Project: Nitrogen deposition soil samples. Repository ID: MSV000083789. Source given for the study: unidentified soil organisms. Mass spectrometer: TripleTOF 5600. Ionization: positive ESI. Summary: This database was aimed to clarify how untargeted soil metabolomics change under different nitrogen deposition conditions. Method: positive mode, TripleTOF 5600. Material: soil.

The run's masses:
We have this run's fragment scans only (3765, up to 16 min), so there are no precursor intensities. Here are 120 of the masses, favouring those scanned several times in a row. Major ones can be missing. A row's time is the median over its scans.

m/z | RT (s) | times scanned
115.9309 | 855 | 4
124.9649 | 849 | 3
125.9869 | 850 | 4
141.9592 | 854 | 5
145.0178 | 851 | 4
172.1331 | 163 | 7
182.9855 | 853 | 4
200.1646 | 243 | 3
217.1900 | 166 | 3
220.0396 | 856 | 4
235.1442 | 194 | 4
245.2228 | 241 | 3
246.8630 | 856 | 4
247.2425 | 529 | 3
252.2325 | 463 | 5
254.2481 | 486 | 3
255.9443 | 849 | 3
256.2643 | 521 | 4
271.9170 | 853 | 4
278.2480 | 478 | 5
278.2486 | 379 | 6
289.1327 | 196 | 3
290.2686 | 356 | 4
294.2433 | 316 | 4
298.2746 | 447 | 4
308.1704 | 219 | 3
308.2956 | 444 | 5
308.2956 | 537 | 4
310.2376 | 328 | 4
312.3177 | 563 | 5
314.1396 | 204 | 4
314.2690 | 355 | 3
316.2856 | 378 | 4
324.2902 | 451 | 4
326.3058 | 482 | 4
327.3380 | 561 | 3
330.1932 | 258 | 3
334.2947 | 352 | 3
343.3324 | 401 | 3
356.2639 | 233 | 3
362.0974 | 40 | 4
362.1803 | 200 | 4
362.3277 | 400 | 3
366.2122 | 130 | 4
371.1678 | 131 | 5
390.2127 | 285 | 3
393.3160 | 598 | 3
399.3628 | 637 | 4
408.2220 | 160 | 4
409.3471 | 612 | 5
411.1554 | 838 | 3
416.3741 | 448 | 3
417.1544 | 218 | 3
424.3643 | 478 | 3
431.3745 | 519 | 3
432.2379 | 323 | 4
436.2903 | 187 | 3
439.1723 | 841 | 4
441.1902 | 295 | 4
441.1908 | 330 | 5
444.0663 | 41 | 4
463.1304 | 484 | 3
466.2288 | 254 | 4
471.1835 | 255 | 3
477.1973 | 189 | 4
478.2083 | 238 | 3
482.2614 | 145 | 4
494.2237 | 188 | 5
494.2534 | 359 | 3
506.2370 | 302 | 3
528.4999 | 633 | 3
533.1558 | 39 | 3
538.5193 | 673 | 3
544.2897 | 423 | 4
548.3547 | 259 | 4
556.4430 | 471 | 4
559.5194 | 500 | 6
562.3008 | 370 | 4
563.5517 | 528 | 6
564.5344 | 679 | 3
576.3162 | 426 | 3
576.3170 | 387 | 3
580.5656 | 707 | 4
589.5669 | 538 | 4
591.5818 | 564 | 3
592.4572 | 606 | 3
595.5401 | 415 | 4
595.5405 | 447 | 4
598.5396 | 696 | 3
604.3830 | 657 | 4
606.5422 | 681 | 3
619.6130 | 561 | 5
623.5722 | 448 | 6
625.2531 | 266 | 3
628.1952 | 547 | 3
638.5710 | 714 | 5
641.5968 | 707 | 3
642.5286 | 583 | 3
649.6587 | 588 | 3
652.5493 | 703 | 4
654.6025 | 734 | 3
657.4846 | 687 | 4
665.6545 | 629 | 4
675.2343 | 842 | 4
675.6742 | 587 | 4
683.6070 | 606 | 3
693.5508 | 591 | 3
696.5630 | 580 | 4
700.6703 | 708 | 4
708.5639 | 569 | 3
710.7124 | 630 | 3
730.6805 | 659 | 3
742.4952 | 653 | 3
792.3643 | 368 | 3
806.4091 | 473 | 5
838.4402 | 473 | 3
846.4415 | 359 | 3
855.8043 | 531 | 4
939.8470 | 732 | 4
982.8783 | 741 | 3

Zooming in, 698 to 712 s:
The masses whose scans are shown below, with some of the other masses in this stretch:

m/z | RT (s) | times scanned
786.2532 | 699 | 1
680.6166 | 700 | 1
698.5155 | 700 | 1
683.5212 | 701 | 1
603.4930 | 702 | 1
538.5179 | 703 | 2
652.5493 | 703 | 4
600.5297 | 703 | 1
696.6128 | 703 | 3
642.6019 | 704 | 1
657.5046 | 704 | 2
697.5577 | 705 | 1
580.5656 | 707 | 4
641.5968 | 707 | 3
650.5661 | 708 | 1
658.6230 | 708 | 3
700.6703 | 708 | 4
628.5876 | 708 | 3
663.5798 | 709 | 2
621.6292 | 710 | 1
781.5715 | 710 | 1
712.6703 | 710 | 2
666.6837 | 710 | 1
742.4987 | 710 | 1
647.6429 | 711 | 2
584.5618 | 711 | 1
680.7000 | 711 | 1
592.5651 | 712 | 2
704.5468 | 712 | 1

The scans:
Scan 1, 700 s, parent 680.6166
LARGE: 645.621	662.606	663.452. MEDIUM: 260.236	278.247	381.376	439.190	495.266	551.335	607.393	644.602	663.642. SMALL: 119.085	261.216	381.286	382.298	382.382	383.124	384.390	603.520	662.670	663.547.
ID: Ion formula probably C42H82NO5+.

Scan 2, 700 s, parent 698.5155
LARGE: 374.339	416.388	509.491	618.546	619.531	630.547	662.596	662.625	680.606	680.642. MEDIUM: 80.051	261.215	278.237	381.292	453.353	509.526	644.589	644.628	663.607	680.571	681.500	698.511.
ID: Losses from the precursor: HPO3 to 618.546. Small ions: 80.051 C5H6N+.

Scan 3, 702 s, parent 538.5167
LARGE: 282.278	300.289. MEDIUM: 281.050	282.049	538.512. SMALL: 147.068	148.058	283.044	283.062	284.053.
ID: Ion C34H68NO3+, likely [M+H]+ of C34H67NO3; structure open. Estimated probability 0.96. Class: Fatty Acyls.
Peak assignments: 282.278: C18H36NO+; 300.289: C18H38NO2+
Possible structures for C34H67NO3 [M+H]+ (probability): 2-(hexadecanoylamino)ethyl hexadecanoate, CCCCCCCCCCCCCCCC(=O)NCCOC(=O)CCCCCCCCCCCCCCC (0.50); CCCCCCCCCCCCCCCC(=O)NCCCCCCCCCCCCCCCCCC(=O)O (in silico) (0.03); not listed (0.47)

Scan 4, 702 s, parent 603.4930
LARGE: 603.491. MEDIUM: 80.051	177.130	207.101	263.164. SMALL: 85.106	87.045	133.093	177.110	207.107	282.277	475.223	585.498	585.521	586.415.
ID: Composition C36H68NaO5+; not identified further. Another ion of the same compound would help confirm this.

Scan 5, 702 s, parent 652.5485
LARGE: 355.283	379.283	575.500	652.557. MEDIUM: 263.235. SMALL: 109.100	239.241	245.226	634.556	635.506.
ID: Ion formula probably C39H74NO6+.
Peak assignments: 245.226: C18H29+; 263.235: C18H31O+; 355.283: C21H39O4+; 379.283: C23H39O4+; 575.500: C37H67O4+ loss of C2H7NO2; 652.557: C39H74NO6+ (precursor)

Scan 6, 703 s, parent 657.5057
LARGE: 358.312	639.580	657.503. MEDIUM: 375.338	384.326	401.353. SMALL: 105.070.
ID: Composition C39H70NaO6+; not identified further. Another ion of the same compound would help confirm this.

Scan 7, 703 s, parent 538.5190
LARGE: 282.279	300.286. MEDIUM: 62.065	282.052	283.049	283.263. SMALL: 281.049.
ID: Composition C34H68NO3+; not identified further. A better scan would help confirm this. Estimated probability 0.97.
Peak assignments: 282.279: C18H36NO+; 283.263: C18H35O2+

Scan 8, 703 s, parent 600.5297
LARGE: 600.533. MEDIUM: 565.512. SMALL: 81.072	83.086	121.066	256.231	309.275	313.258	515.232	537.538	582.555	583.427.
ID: Composition C37H71NNaO3+; not identified further. Another ion of the same compound would help confirm this.

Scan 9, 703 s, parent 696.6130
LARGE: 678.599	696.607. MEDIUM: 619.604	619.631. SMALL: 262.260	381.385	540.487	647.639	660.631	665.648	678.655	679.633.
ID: Reads as inorganic or metal-containing ion. Estimated probability 0.80.

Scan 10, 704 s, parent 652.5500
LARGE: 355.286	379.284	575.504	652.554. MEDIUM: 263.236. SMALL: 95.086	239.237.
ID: Ion formula probably C39H74NO6+.
Peak assignments: 95.086: C7H11+; 239.237: C16H31O+; 263.236: C18H31O+; 355.286: C21H39O4+; 379.284: C23H39O4+; 575.504: C37H67O4+ loss of C2H7NO2; 652.554: C39H74NO6+ (precursor)

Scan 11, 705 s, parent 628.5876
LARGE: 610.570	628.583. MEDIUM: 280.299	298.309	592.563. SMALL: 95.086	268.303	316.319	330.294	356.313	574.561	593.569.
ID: Composition C38H78NO5+; not identified further. Estimated probability 1.00. Class: Sphingolipids.
Peak assignments: 95.086: C7H11+; 268.303: C18H38N+; 280.299: C19H38N+; 298.309: C19H40NO+; 316.319: C19H42NO2+; 356.313: C21H42NO3+; 574.561: C38H72NO2+ loss of 3 H2O; 592.563: C38H74NO3+ loss of 2 H2O; 628.583: C38H78NO5+ (precursor)

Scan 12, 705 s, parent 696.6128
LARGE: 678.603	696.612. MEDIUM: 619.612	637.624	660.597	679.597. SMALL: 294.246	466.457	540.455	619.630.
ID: Ion formula probably C42H82NO6+. Estimated probability 0.68.
Peak assignments: 660.597: C42H78NO4+ loss of 2 H2O; 678.603: C42H80NO5+ loss of H2O; 696.612: C42H82NO6+ (precursor)

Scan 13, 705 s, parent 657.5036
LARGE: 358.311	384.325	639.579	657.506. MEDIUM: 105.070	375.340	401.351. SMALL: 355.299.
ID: Ion formula probably C39H70NaO6+. Another ion of the same compound would help confirm this.

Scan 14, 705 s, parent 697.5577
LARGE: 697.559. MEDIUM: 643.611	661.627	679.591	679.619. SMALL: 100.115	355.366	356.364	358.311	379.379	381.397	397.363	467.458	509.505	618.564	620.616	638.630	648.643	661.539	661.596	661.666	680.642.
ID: Reads as inorganic or metal-containing ion. A better scan would help confirm this. Estimated probability 0.72.

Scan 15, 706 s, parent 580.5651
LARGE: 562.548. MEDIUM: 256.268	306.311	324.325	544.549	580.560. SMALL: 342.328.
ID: Composition C37H74NO3+; not identified further. A better scan would help confirm this.

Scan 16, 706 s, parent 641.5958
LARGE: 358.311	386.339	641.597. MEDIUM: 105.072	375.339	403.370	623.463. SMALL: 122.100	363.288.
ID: Ion C42H77N2O2+, likely [M+H]+ of C42H76N2O2; structure open. Estimated probability 0.87.
Peak assignments: 105.072: C8H9+; 358.311: C24H40NO+; 375.339: C24H43N2O+; 386.339: C26H44NO+; 403.370: C26H47N2O+; 641.597: C42H77N2O2+ (precursor)
Possible structures for C42H76N2O2 [M+H]+ (probability): CCCCCCCCCCCCCCCCCC(=O)NCc1cccc(CNC(=O)CCCCCCCCCCCCCCC)c1 (in silico) (0.21); not listed (0.79)

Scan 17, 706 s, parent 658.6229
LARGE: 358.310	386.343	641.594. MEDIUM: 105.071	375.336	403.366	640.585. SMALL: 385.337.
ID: Elutes with scan 16, and the two masses fit one molecule, C42H76N2O2, as [M+H]+ there and [M+NH4]+ here. So this ion is probably C42H80N3O2+.
Peak assignments: 105.071: C8H9+; 358.310: C24H40NO+; 375.336: C24H43N2O+; 386.343: C26H44NO+; 403.366: C26H47N2O+; 641.594: C42H77N2O2+ loss of NH3
Possible structures for C42H76N2O2 [M+NH4]+ (probability): CCCCCCCCCCCCCCCCCC(=O)NCc1cccc(CNC(=O)CCCCCCCCCCCCCCC)c1 (in silico) (0.20); not listed (0.80)

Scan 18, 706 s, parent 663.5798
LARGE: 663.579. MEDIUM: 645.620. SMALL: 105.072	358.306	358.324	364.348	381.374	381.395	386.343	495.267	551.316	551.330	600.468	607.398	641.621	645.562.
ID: Comes out with scan 16, and together they fit one molecule, C42H76N2O2, as [M+H]+ there and [M+Na]+ here. The ion is then C42H76N2NaO2+.

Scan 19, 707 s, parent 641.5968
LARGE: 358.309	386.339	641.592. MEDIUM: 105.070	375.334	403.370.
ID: Tentative formulas, best first: C42H77N2O2+, score 0.34.

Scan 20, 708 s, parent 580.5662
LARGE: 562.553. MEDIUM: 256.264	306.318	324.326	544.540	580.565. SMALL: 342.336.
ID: Tentatively the lipid Cer 37:1;O2 (C37H73NO3, [M+H]+). Estimated probability 0.54.
Peak assignments: 256.264: C16H34NO+; 306.318: C21H40N+; 324.326: C21H42NO+; 342.336: C21H44NO2+; 562.553: C37H72NO2+ loss of H2O; 580.565: C37H74NO3+ (precursor)

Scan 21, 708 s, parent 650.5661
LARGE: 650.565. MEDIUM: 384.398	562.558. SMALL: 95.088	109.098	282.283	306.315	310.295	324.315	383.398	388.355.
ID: Likely the lipid Cer 38:0;O4 (C38H77NO5, [M+Na]+). Another ion of the same compound would help confirm this. Estimated probability 0.86.
Peak assignments: 388.355: C24H47NNaO+; 650.565: C38H77NNaO5+ (precursor)

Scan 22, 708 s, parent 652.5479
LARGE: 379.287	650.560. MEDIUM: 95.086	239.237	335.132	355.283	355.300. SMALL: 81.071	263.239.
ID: Ion formula probably C37H75NNaO6+. Another ion of the same compound would help confirm this.

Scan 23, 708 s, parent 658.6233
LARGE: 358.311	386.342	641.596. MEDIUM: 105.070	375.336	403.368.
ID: Appears at about the same time as scan 16, and the two masses fit one molecule, C42H76N2O2, as [M+H]+ there and [M+NH4]+ here. The ion is then C42H80N3O2+.
Peak assignments: 105.070: C8H9+; 358.311: C24H40NO+; 375.336: C24H43N2O+; 386.342: C26H44NO+; 403.368: C26H47N2O+; 641.596: C42H77N2O2+ loss of NH3
Possible structures for C42H76N2O2 [M+NH4]+ (probability): CCCCCCCCCCCCCCCCCC(=O)NCc1cccc(CNC(=O)CCCCCCCCCCCCCCC)c1 (in silico) (0.20); not listed (0.80)

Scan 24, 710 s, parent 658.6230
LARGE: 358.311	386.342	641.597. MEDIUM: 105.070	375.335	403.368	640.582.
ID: Elutes with scan 16, and the two masses fit one molecule, C42H76N2O2, as [M+H]+ there and [M+NH4]+ here. So this ion is probably C42H80N3O2+.
Peak assignments: 105.070: C8H9+; 358.311: C24H40NO+; 375.335: C24H43N2O+; 386.342: C26H44NO+; 403.368: C26H47N2O+; 641.597: C42H77N2O2+ loss of NH3
Possible structures for C42H76N2O2 [M+NH4]+ (probability): CCCCCCCCCCCCCCCCCC(=O)NCc1cccc(CNC(=O)CCCCCCCCCCCCCCC)c1 (in silico) (0.20); not listed (0.80)

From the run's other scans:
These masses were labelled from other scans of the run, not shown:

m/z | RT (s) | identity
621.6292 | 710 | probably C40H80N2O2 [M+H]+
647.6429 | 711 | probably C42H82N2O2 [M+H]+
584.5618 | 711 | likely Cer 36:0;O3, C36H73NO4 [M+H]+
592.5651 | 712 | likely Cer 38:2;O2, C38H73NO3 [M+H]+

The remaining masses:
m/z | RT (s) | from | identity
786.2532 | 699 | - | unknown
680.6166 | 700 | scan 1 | tentatively C42H82NO5+
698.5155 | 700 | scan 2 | unknown
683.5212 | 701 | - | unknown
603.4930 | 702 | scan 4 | probably C36H68NaO5+
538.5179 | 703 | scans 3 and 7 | probably C34H67NO3 [M+H]+
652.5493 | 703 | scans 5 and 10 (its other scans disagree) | tentatively C39H74NO6+
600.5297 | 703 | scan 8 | probably C37H71NNaO3+
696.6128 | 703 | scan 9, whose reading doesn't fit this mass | unknown
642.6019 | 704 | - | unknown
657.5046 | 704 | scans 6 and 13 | probably C39H70NaO6+
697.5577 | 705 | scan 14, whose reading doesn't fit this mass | unknown
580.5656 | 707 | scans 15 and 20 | tentatively Cer 37:1;O2, C37H73NO3 [M+H]+
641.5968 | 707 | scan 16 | probably C42H76N2O2 [M+H]+
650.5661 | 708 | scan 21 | likely Cer 38:0;O4, C38H77NO5 [M+Na]+
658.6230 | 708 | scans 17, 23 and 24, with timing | probably [M+NH4]+ of the molecule that gives 641.5968 (C42H76N2O2)
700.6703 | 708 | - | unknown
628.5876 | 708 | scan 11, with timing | probably [M+H]+ of the molecule that gives 650.5661 (likely Cer 38:0;O4)
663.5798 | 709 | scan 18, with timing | probably [M+Na]+ of the molecule that gives 641.5968 (C42H76N2O2)
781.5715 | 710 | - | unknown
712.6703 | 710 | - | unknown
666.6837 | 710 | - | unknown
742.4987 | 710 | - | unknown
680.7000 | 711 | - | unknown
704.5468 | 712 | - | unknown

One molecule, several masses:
- At 707 s, 3 masses probably come from one molecule, C42H76N2O2: 641.5968 [M+H]+, 663.5798 [M+Na]+ and 658.6230 [M+NH4]+.
- At 708 s, 2 masses probably come from one molecule, likely Cer 38:0;O4 (C38H77NO5): 650.5661 [M+Na]+ and 628.5876 [M+H]+.